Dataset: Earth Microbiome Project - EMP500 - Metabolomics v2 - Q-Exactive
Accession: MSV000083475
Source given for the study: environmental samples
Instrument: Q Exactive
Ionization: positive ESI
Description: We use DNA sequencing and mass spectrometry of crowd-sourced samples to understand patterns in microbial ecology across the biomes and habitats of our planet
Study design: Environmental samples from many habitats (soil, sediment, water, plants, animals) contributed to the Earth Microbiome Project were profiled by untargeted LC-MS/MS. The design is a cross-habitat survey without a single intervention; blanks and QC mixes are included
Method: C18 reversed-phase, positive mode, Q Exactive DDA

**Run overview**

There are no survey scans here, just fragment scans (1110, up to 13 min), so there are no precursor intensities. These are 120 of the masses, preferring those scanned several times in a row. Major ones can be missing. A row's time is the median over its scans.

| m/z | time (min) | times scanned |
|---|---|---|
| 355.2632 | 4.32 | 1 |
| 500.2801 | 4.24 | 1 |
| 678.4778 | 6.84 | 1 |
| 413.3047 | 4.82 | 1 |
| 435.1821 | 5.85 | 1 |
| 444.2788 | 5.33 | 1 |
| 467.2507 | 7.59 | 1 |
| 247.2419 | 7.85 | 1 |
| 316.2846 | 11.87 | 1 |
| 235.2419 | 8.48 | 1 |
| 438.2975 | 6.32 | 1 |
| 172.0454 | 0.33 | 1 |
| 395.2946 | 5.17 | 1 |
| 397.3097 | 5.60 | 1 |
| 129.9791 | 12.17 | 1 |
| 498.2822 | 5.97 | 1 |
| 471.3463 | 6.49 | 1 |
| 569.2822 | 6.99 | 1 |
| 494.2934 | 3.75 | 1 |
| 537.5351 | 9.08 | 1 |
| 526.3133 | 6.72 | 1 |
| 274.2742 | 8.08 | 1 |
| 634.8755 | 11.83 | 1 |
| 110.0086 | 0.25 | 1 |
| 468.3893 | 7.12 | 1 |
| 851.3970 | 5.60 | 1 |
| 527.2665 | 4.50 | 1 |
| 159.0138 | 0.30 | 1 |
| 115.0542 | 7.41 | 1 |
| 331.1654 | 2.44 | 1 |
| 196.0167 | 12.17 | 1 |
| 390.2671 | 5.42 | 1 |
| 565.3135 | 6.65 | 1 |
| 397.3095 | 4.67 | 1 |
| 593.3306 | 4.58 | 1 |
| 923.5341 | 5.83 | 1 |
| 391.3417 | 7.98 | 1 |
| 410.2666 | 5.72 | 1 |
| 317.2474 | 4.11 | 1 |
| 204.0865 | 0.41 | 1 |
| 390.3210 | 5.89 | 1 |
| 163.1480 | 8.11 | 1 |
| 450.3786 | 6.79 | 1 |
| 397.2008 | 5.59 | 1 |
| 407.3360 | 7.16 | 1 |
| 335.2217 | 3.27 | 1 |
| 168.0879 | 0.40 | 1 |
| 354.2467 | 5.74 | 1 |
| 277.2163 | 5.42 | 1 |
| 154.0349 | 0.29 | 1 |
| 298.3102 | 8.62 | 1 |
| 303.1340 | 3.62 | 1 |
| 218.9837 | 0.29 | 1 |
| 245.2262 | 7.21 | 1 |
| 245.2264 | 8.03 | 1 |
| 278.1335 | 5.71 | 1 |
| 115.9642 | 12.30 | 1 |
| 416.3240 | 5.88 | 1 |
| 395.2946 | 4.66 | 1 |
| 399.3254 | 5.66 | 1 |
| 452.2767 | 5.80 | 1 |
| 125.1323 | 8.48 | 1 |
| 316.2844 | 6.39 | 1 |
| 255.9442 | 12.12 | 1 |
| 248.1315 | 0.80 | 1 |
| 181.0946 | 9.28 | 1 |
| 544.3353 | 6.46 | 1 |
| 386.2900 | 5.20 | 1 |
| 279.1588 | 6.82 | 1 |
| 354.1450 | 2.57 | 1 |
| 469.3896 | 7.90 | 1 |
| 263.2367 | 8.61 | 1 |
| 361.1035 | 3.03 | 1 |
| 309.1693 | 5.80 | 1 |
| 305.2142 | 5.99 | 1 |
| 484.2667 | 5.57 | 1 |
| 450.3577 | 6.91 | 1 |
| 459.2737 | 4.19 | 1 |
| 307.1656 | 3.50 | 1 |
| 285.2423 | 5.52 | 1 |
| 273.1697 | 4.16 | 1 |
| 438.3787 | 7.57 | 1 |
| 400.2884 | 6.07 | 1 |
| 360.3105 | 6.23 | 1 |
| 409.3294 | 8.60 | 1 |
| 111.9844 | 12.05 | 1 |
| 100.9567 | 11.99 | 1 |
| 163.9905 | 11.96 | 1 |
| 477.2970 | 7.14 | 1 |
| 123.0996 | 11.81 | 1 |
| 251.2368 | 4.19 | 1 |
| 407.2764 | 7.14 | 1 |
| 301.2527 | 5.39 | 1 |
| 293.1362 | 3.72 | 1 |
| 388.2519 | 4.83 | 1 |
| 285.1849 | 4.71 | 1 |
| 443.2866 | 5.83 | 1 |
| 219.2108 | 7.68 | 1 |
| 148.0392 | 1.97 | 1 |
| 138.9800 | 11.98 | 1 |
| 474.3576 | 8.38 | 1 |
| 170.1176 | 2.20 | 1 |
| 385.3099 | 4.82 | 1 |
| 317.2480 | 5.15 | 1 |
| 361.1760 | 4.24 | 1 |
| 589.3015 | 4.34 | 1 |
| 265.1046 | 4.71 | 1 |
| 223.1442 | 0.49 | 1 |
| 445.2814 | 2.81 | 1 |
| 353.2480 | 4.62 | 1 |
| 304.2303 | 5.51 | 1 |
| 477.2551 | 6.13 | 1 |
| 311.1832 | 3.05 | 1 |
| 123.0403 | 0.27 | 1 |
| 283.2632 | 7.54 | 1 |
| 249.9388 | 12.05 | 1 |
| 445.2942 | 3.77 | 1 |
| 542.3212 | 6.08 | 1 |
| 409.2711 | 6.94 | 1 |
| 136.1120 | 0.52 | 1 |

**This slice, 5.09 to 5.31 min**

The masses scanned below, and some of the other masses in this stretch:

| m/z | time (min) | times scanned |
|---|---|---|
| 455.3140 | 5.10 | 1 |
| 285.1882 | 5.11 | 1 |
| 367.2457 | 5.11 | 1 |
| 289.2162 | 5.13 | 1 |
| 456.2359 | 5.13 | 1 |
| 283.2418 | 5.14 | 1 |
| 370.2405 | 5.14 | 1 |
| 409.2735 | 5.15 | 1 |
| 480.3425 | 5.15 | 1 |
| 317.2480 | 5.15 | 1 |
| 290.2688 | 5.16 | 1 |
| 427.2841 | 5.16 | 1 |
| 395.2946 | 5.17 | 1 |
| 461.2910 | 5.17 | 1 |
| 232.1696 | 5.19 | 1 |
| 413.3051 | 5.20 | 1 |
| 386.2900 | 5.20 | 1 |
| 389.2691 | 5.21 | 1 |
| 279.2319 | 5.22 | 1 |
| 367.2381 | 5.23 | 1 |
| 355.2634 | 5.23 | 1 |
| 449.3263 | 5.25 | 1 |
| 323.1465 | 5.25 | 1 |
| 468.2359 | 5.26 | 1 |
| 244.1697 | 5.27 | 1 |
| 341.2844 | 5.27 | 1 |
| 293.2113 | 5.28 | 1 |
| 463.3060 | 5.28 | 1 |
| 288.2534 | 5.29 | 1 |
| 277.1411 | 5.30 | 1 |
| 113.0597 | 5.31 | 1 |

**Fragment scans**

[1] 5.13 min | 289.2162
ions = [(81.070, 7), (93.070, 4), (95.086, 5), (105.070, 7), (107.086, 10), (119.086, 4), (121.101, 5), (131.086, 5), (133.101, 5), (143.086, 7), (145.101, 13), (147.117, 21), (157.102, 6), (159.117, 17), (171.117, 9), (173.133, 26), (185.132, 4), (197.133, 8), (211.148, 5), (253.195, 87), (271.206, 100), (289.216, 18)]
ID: Ion formula C19H29O2+; adduct and structure open. (p = 1.00).
Peak assignments:
- 81.070: C6H9+
- 95.086: C7H11+
- 105.070: C8H9+
- 107.086: C8H11+
- 121.101: C9H13+
- 131.086: C10H11+
- 133.101: C10H13+
- 143.086: C11H11+
- 145.101: C11H13+
- 147.117: C11H15+
- 157.102: C12H13+
- 159.117: C12H15+
- 171.117: C13H15+
- 173.133: C13H17+
- 185.132: C14H17+
- 211.148: C16H19+
- 253.195: C19H25+ (2 H2O lost)
- 271.206: C19H27O+ (H2O lost)
- 289.216: precursor

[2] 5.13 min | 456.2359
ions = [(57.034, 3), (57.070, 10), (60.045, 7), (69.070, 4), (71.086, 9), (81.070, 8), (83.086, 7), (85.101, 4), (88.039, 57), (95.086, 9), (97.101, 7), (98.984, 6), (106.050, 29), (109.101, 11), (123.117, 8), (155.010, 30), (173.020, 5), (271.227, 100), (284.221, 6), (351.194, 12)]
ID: A weak lead: LPS 13:0, C19H38NO9P, [M+H]+. (p = 0.70).
Peak assignments:
- 57.070: C4H9+
- 60.045: C2H6NO+
- 69.070: C5H9+
- 71.086: C5H11+
- 81.070: C6H9+
- 83.086: C6H11+
- 85.101: C6H13+
- 88.039: C3H6NO2+
- 95.086: C7H11+
- 97.101: C7H13+
- 98.984: H4O4P+
- 106.050: C3H8NO3+
- 109.101: C8H13+
- 123.117: C9H15+
- 155.010: C3H8O5P+
- 173.020: C3H10O6P+
- 271.227: C16H31O3+
- 284.221: C16H30NO3+
- 351.194: C16H32O6P+

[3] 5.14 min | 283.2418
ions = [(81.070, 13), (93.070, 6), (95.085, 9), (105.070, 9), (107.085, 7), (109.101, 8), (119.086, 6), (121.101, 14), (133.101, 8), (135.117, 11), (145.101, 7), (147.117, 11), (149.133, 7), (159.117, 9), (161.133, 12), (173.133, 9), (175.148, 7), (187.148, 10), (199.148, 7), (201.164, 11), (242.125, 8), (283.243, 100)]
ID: Ion formula C21H31+; adduct and structure open. (p = 0.95).
Peak assignments:
- 81.070: C6H9+
- 93.070: C7H9+
- 95.085: C7H11+
- 105.070: C8H9+
- 107.085: C8H11+
- 109.101: C8H13+
- 119.086: C9H11+
- 121.101: C9H13+
- 133.101: C10H13+
- 135.117: C10H15+
- 145.101: C11H13+
- 147.117: C11H15+
- 149.133: C11H17+
- 159.117: C12H15+
- 161.133: C12H17+
- 173.133: C13H17+
- 175.148: C13H19+
- 187.148: C14H19+ (C7H12 lost)
- 199.148: C15H19+ (C6H12 lost)
- 201.164: C15H21+ (C6H10 lost)
- 283.243: precursor
Chance of each structure for C21H34O2 [M+H-2H2O]+:
- C=CC1CCC2C3C(O)CC4CC(O)CCC4(C)C3CCC12C: 0.16
- C=CC1CCC2C3CCC4CC(O)CCC4(C)C3CC(O)C12C: 0.09
- other: 0.75

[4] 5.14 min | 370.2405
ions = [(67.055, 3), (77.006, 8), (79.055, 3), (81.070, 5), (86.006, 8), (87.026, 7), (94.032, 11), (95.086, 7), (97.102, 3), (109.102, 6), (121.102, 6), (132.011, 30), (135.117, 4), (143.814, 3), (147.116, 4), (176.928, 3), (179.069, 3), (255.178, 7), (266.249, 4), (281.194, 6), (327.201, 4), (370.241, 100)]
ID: Tentative composition C20H36NO3S+. (p = 0.62).
Peak assignments:
- 67.055: C5H7+
- 77.006: C2H5OS+
- 79.055: C6H7+
- 81.070: C6H9+
- 86.006: C3H4NS+
- 87.026: C4H7S+
- 94.032: C2H8NOS+
- 95.086: C7H11+
- 97.102: C7H13+
- 109.102: C8H13+
- 121.102: C9H13+
- 132.011: C4H6NO2S+
- 135.117: C10H15+
- 147.116: C11H15+
- 179.069: C10H11O3+
- 255.178: C15H27OS+
- 370.241: precursor

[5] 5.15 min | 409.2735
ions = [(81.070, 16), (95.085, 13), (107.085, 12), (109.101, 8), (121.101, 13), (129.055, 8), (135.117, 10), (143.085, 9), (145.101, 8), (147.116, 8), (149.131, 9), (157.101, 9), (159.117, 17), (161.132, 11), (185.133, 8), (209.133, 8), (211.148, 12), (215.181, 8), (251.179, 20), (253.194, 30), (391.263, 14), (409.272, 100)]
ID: Ion formula C27H37O3+; adduct and structure open. (p = 0.99).
Peak assignments:
- 81.070: C6H9+
- 95.085: C7H11+
- 107.085: C8H11+
- 109.101: C8H13+
- 121.101: C9H13+
- 129.055: C6H9O3+
- 135.117: C10H15+
- 143.085: C11H11+
- 145.101: C11H13+
- 147.116: C11H15+
- 157.101: C12H13+
- 159.117: C12H15+
- 161.132: C12H17+
- 185.133: C14H17+
- 209.133: C16H17+
- 211.148: C16H19+
- 251.179: C19H23+
- 253.194: C19H25+
- 391.263: C27H35O2+ (H2O lost)
- 409.272: precursor

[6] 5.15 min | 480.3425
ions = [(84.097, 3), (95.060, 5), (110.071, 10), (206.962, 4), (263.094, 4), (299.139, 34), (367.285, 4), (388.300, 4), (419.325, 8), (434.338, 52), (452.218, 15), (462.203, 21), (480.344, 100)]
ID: Mass differences fit CH2O2 to 434.338. Small ions: 110.071 C5H8N3+, 95.060 C5H7N2+.

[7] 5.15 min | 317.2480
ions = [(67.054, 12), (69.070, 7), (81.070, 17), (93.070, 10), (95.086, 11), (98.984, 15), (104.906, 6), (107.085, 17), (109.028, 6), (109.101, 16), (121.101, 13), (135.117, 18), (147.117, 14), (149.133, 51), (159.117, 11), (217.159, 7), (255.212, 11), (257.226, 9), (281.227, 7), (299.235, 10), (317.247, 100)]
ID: Ion formula C21H33O2+; adduct and structure open. (p = 1.00). Likely class: Steroids and steroid derivatives.
Peak assignments:
- 67.054: C5H7+
- 69.070: C5H9+
- 81.070: C6H9+
- 93.070: C7H9+
- 95.086: C7H11+
- 107.085: C8H11+
- 109.028: C6H5O2+
- 109.101: C8H13+
- 121.101: C9H13+
- 135.117: C10H15+
- 147.117: C11H15+
- 149.133: C11H17+
- 159.117: C12H15+
- 217.159: C15H21O+
- 257.226: C19H29+ (C2H4O2 lost)
- 281.227: C21H29+ (2 H2O lost)
- 317.247: precursor
Chance of each structure for C21H32O2 [M+H]+:
- CC(=O)C1=CCC2C3CCC4CC(O)CCC4(C)C3CCC12C: 0.23
- CC(=O)C1CC(=O)C2C3CCC4CCCCC4(C)C3CCC12C: 0.03
- other: 0.74

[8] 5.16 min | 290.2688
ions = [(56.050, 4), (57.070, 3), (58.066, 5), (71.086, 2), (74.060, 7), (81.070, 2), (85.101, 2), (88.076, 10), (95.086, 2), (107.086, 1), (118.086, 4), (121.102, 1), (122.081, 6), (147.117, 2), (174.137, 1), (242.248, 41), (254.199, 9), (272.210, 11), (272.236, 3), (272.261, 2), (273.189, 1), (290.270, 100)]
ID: Ion formula C16H36NO3+; adduct and structure open. (p = 0.95).
Peak assignments:
- 56.050: C3H6N+
- 57.070: C4H9+
- 58.066: C3H8N+
- 71.086: C5H11+
- 74.060: C3H8NO+
- 81.070: C6H9+
- 88.076: C4H10NO+
- 95.086: C7H11+
- 118.086: C5H12NO2+
- 122.081: C4H12NO3+
- 147.117: C11H15+
- 242.248: C15H32NO+ (CH4O2 lost)
- 290.270: precursor

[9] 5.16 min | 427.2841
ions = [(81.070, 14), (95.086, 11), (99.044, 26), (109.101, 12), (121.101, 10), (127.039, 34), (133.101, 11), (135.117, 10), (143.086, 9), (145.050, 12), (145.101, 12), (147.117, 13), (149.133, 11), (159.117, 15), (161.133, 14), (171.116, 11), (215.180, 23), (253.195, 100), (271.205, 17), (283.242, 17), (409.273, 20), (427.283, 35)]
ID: Ion formula C27H39O4+; adduct and structure open. (p = 0.98). Likely class: Steroids and steroid derivatives.
Peak assignments:
- 81.070: C6H9+
- 95.086: C7H11+
- 99.044: C5H7O2+
- 109.101: C8H13+
- 121.101: C9H13+
- 127.039: C6H7O3+
- 133.101: C10H13+
- 135.117: C10H15+
- 143.086: C11H11+
- 145.050: C6H9O4+
- 145.101: C11H13+
- 147.117: C11H15+
- 149.133: C11H17+
- 159.117: C12H15+
- 161.133: C12H17+
- 171.116: C13H15+
- 215.180: C16H23+
- 253.195: C19H25+
- 271.205: C19H27O+
- 283.242: C21H31+
- 409.273: C27H37O3+ (H2O lost)
- 427.283: precursor

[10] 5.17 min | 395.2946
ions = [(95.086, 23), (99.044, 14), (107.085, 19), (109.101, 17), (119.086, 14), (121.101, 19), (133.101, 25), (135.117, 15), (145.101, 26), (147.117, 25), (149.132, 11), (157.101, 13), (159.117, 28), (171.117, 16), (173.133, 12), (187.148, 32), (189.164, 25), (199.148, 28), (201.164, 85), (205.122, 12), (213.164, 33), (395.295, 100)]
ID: Ion formula C27H39O2+; adduct and structure open. (p = 0.99).
Peak assignments:
- 95.086: C7H11+
- 99.044: C5H7O2+
- 107.085: C8H11+
- 109.101: C8H13+
- 119.086: C9H11+
- 121.101: C9H13+
- 133.101: C10H13+
- 135.117: C10H15+
- 145.101: C11H13+
- 147.117: C11H15+
- 149.132: C11H17+
- 157.101: C12H13+
- 159.117: C12H15+
- 171.117: C13H15+
- 173.133: C13H17+
- 187.148: C14H19+
- 189.164: C14H21+
- 199.148: C15H19+
- 201.164: C15H21+
- 205.122: C13H17O2+
- 213.164: C16H21+
- 395.295: precursor

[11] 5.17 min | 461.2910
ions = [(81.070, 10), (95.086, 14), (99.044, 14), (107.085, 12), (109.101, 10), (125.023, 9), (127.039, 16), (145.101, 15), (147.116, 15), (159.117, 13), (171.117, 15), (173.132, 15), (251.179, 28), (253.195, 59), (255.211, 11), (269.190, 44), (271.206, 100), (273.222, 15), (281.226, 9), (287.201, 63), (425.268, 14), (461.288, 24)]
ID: Ion formula C27H41O6+; adduct and structure open. (p = 0.93). Likely class: Steroids and steroid derivatives.
Peak assignments:
- 81.070: C6H9+
- 95.086: C7H11+
- 99.044: C5H7O2+
- 107.085: C8H11+
- 109.101: C8H13+
- 125.023: C6H5O3+
- 127.039: C6H7O3+
- 145.101: C11H13+
- 147.116: C11H15+
- 159.117: C12H15+
- 171.117: C13H15+
- 173.132: C13H17+
- 251.179: C19H23+
- 253.195: C19H25+
- 255.211: C19H27+
- 269.190: C19H25O+
- 271.206: C19H27O+
- 273.222: C19H29O+
- 281.226: C21H29+
- 287.201: C19H27O2+
- 425.268: C27H37O4+ (2 H2O lost)
- 461.288: precursor

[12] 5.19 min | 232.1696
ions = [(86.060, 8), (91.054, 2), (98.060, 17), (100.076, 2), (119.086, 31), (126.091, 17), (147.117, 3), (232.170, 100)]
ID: Ion formula C15H22NO+; adduct and structure open. (p = 1.00). Likely class: Benzene and substituted derivatives.
Peak assignments:
- 86.060: C4H8NO+
- 91.054: C7H7+
- 98.060: C5H8NO+
- 100.076: C5H10NO+
- 119.086: C9H11+
- 126.091: C7H12NO+
- 147.117: C11H15+ (C4H7NO lost)
- 232.170: precursor

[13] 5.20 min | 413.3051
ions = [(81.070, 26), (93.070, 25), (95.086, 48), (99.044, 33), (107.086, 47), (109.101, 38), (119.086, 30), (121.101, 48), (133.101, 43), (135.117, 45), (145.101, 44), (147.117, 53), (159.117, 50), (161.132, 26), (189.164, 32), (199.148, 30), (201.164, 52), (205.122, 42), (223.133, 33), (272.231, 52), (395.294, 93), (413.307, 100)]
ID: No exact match. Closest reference: Obeticholic acid, CCC1C(O)C2C3CCC(C(C)CCC(=O)O)C3(C)CCC2C2(C)CCC(O)CC12 ([M+H-2H2O]+ 385.3101), shifted by +27.9949 (+CO). Ion formula C27H41O3+. The scaffold is a hypothesis.
Peak assignments:
- 81.070: C6H9+
- 93.070: C7H9+
- 95.086: C7H11+
- 99.044: C5H7O2+
- 107.086: C8H11+
- 109.101: C8H13+
- 119.086: C9H11+
- 121.101: C9H13+
- 133.101: C10H13+
- 135.117: C10H15+
- 145.101: C11H13+
- 147.117: C11H15+
- 159.117: C12H15+
- 161.132: C12H17+
- 189.164: C14H21+
- 201.164: C15H21+
- 205.122: C13H17O2+
- 223.133: C13H19O3+
- 413.307: precursor

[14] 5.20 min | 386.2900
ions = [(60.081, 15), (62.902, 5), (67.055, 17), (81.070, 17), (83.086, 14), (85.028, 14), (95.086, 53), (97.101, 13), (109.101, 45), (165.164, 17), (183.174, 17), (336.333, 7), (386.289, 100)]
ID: Ion formula C21H40NO5+; adduct and structure open. (p = 1.00).
Peak assignments:
- 60.081: C3H10N+
- 67.055: C5H7+
- 81.070: C6H9+
- 83.086: C6H11+
- 85.028: C4H5O2+
- 95.086: C7H11+
- 97.101: C7H13+
- 109.101: C8H13+
- 165.164: C12H21+
- 183.174: C12H23O+
- 386.289: precursor

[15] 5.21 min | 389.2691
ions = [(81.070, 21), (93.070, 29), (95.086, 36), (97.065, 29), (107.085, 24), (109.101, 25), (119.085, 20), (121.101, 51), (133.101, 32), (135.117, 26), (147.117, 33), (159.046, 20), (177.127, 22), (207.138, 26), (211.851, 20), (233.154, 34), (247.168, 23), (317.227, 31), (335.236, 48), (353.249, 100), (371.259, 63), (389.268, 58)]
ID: Ion formula C24H37O4+; adduct and structure open. (p = 0.99). Likely class: Steroids and steroid derivatives.
Peak assignments:
- 81.070: C6H9+
- 93.070: C7H9+
- 95.086: C7H11+
- 97.065: C6H9O+
- 107.085: C8H11+
- 109.101: C8H13+
- 119.085: C9H11+
- 121.101: C9H13+
- 133.101: C10H13+
- 135.117: C10H15+
- 147.117: C11H15+
- 177.127: C12H17O+
- 207.138: C13H19O2+
- 233.154: C15H21O2+
- 317.227: C24H29+
- 389.268: precursor
Chance of each structure for C24H36O4 [M+H]+:
- 3beta-Hydroxy-7-oxochol-5-en-24-oic Acid, CC(CCC(=O)O)C1CCC2C3C(=O)C=C4CC(O)CCC4(C)C3CCC12C: 0.24
- 3,6-Diketocholanic acid, CC(CCC(=O)O)C1CCC2C3CC(=O)C4CC(=O)CCC4(C)C3CCC12C: 0.11
- other: 0.65

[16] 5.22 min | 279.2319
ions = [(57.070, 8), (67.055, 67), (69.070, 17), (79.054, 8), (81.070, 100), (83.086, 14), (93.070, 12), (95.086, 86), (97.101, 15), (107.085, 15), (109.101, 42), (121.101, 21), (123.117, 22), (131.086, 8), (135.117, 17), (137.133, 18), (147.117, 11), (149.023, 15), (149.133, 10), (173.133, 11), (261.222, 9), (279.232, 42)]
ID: Ion formula C18H31O2+; adduct and structure open. (p = 1.00). Likely class: Fatty Acyls.
Peak assignments:
- 57.070: C4H9+
- 67.055: C5H7+
- 69.070: C5H9+
- 79.054: C6H7+
- 81.070: C6H9+
- 83.086: C6H11+
- 93.070: C7H9+
- 95.086: C7H11+
- 97.101: C7H13+
- 107.085: C8H11+
- 109.101: C8H13+
- 121.101: C9H13+
- 123.117: C9H15+
- 131.086: C10H11+
- 135.117: C10H15+
- 137.133: C10H17+
- 147.117: C11H15+
- 149.133: C11H17+
- 261.222: C18H29O+ (H2O lost)
- 279.232: precursor

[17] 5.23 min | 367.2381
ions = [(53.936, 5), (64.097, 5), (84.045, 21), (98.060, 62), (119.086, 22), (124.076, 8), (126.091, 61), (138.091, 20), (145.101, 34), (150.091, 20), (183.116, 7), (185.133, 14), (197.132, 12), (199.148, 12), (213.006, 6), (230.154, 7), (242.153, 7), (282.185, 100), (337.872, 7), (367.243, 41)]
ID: Tentative composition C23H31N2O2+. (p = 0.66).
Peak assignments:
- 84.045: C4H6NO+
- 98.060: C5H8NO+
- 119.086: C9H11+
- 124.076: C7H10NO+
- 126.091: C7H12NO+
- 138.091: C8H12NO+
- 145.101: C11H13+
- 150.091: C9H12NO+
- 183.116: C14H15+
- 185.133: C14H17+
- 197.132: C15H17+
- 199.148: C15H19+
- 230.154: C15H20NO+
- 242.153: C16H20NO+
- 282.185: C19H24NO+ (C4H7NO lost)

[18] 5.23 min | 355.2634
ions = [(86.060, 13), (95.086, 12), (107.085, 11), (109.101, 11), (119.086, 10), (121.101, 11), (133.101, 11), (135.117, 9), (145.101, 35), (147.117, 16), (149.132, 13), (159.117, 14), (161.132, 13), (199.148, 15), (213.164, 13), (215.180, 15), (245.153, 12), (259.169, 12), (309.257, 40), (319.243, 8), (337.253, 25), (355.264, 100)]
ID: [M+H-2H2O]+, C24H38O4, CC(CCC(=O)O)C1CCC2C3CCC4CC(O)CCC4(C)C3CC(=O)C12C, 12-Ketolithocholic acid [level 2].
Peak assignments:
- 95.086: C7H11+
- 107.085: C8H11+
- 109.101: C8H13+
- 119.086: C9H11+
- 121.101: C9H13+
- 133.101: C10H13+
- 135.117: C10H15+
- 145.101: C11H13+
- 147.117: C11H15+
- 149.132: C11H17+
- 159.117: C12H15+
- 161.132: C12H17+
- 199.148: C15H19+
- 213.164: C16H21+
- 215.180: C16H23+
- 245.153: C16H21O2+
- 259.169: C17H23O2+ (C7H12 lost)
- 309.257: C23H33+ (CH2O2 lost)
- 319.243: C24H31+ (2 H2O lost)
- 337.253: C24H33O+ (H2O lost)
- 355.264: precursor

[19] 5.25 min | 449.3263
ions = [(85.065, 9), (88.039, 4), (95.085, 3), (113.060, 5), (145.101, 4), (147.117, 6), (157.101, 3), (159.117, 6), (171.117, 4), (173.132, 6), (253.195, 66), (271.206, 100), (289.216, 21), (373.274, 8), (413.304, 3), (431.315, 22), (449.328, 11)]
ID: C27H45O5+; most likely C27H44O5 as [M+H]+. No structure assigned. (p = 0.97).
Peak assignments:
- 85.065: C5H9O+
- 113.060: C6H9O2+
- 145.101: C11H13+
- 147.117: C11H15+
- 159.117: C12H15+
- 171.117: C13H15+
- 173.132: C13H17+
- 271.206: C19H27O+
- 289.216: C19H29O2+
- 373.274: C24H37O3+ (C3H8O2 lost)
- 431.315: C27H43O4+ (H2O lost)
- 449.328: precursor

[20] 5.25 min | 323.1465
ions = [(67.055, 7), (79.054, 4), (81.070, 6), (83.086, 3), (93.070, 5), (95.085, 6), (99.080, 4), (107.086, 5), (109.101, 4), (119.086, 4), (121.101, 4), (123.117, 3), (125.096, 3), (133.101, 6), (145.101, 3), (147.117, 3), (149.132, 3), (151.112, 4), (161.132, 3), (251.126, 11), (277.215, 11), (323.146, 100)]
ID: Tentative composition C15H24NaO6+. This scan alone may not settle the call. (p = 0.77).
Peak assignments:
- 67.055: C5H7+
- 79.054: C6H7+
- 81.070: C6H9+
- 83.086: C6H11+
- 93.070: C7H9+
- 95.085: C7H11+
- 99.080: C6H11O+
- 107.086: C8H11+
- 109.101: C8H13+
- 119.086: C9H11+
- 121.101: C9H13+
- 123.117: C9H15+
- 125.096: C8H13O+
- 133.101: C10H13+
- 145.101: C11H13+
- 147.117: C11H15+
- 149.132: C11H17+
- 151.112: C10H15O+
- 161.132: C12H17+
- 323.146: precursor
Chance of each structure for C15H24O6 [M+Na]+:
- CC1(C)COC(=O)C(C)(C)COC(=O)C(C)(C)COC1=O: 0.11
- other: 0.89

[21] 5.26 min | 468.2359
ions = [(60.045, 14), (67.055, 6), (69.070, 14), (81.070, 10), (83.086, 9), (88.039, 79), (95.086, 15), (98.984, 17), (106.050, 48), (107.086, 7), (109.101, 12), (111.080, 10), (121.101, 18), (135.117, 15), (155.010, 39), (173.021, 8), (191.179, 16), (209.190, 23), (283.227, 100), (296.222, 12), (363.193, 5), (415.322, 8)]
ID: A weak lead: LPS 14:1, C20H38NO9P, [M+H]+. (p = 0.59).
Peak assignments:
- 60.045: C2H6NO+
- 67.055: C5H7+
- 69.070: C5H9+
- 81.070: C6H9+
- 83.086: C6H11+
- 88.039: C3H6NO2+
- 95.086: C7H11+
- 98.984: H4O4P+
- 106.050: C3H8NO3+
- 107.086: C8H11+
- 109.101: C8H13+
- 111.080: C7H11O+
- 121.101: C9H13+
- 135.117: C10H15+
- 155.010: C3H8O5P+
- 173.021: C3H10O6P+
- 191.179: C14H23+
- 209.190: C14H25O+
- 283.227: C17H31O3+
- 296.222: C17H30NO3+
- 363.193: C17H32O6P+

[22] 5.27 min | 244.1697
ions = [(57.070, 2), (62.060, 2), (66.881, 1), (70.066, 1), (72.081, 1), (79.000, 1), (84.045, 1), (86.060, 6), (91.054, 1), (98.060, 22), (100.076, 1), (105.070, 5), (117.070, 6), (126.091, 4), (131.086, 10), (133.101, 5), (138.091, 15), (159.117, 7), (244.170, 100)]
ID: Tentative composition C16H22NO+. (p = 0.88).
Peak assignments:
- 57.070: C4H9+
- 62.060: C2H8NO+
- 70.066: C4H8N+
- 72.081: C4H10N+
- 84.045: C4H6NO+
- 86.060: C4H8NO+
- 91.054: C7H7+
- 98.060: C5H8NO+
- 100.076: C5H10NO+
- 105.070: C8H9+
- 117.070: C9H9+
- 126.091: C7H12NO+
- 131.086: C10H11+
- 133.101: C10H13+
- 138.091: C8H12NO+
- 159.117: C12H15+ (C4H7NO lost)
- 244.170: precursor

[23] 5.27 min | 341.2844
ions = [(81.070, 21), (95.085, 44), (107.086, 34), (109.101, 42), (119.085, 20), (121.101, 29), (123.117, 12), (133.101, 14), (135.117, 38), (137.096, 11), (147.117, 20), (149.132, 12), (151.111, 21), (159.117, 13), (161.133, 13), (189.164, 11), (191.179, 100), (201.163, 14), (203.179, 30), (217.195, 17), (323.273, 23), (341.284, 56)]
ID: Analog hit: Allobetulin | CC1(C)CCC23CCC4(C)C(CCC5C6(C)CCC(O)C(C)(C)C6CCC54C)C2C1OC3 | [M+H-H2O]+ | delta -84.0939 | -C6H12. That gives C24H37O+. Treat the relationship as a lead only.
Peak assignments:
- 81.070: C6H9+
- 95.085: C7H11+
- 107.086: C8H11+
- 109.101: C8H13+
- 119.085: C9H11+
- 121.101: C9H13+
- 123.117: C9H15+
- 133.101: C10H13+
- 135.117: C10H15+
- 137.096: C9H13O+
- 147.117: C11H15+
- 149.132: C11H17+
- 151.111: C10H15O+
- 159.117: C12H15+
- 161.133: C12H17+
- 189.164: C14H21+
- 191.179: C14H23+
- 201.163: C15H21+
- 203.179: C15H23+
- 217.195: C16H25+
- 323.273: C24H35+ (H2O lost)
- 341.284: precursor

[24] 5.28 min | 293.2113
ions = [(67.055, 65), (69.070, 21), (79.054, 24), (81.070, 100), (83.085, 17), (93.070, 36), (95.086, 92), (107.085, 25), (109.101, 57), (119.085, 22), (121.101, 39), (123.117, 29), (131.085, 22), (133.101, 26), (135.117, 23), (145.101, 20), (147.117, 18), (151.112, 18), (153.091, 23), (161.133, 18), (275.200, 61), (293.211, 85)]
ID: Ion formula C18H29O3+; adduct and structure open. (p = 1.00).
Peak assignments:
- 67.055: C5H7+
- 69.070: C5H9+
- 79.054: C6H7+
- 81.070: C6H9+
- 83.085: C6H11+
- 93.070: C7H9+
- 95.086: C7H11+
- 107.085: C8H11+
- 109.101: C8H13+
- 119.085: C9H11+
- 121.101: C9H13+
- 123.117: C9H15+
- 131.085: C10H11+
- 133.101: C10H13+
- 135.117: C10H15+
- 145.101: C11H13+
- 147.117: C11H15+
- 151.112: C10H15O+
- 153.091: C9H13O2+
- 161.133: C12H17+
- 275.200: C18H27O2+ (H2O lost)
- 293.211: precursor

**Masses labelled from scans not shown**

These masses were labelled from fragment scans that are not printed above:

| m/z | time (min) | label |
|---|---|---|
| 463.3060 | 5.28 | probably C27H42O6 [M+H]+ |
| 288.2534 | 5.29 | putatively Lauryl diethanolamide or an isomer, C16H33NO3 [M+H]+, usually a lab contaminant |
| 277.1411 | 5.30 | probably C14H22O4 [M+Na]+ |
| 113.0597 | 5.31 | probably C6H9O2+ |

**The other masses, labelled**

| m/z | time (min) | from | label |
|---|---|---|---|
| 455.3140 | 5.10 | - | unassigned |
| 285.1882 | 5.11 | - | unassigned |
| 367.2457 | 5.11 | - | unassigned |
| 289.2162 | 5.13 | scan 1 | C19H29O2+ |
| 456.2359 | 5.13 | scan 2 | tentatively LPS 13:0, C19H38NO9P [M+H]+, often an added standard |
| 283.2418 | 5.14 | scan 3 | C21H31+ |
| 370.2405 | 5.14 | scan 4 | tentatively C20H36NO3S+ |
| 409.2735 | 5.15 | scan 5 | C27H37O3+ |
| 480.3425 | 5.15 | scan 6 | unassigned |
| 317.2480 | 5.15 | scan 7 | C21H33O2+ |
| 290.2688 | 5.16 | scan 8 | C16H36NO3+ |
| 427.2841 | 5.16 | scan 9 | C27H39O4+ |
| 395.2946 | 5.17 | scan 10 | C27H39O2+ |
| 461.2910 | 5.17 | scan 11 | C27H41O6+ |
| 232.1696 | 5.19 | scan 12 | C15H22NO+ |
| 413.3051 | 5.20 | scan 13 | C27H41O3+ |
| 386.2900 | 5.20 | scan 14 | C21H40NO5+ |
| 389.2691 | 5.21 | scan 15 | C24H37O4+ |
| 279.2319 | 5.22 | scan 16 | C18H31O2+ |
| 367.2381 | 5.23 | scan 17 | tentatively C23H31N2O2+ |
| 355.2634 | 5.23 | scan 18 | putatively 12-Ketolithocholic acid, C24H38O4 [M+H-2H2O]+ |
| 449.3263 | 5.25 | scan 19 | probably C27H44O5 [M+H]+ |
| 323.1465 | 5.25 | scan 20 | tentatively C15H24NaO6+ |
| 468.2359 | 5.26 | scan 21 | tentatively LPS 14:1, C20H38NO9P [M+H]+ |
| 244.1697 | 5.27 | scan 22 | tentatively C16H22NO+ |
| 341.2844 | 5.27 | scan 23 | C24H37O+ |
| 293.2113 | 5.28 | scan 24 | C18H29O3+ |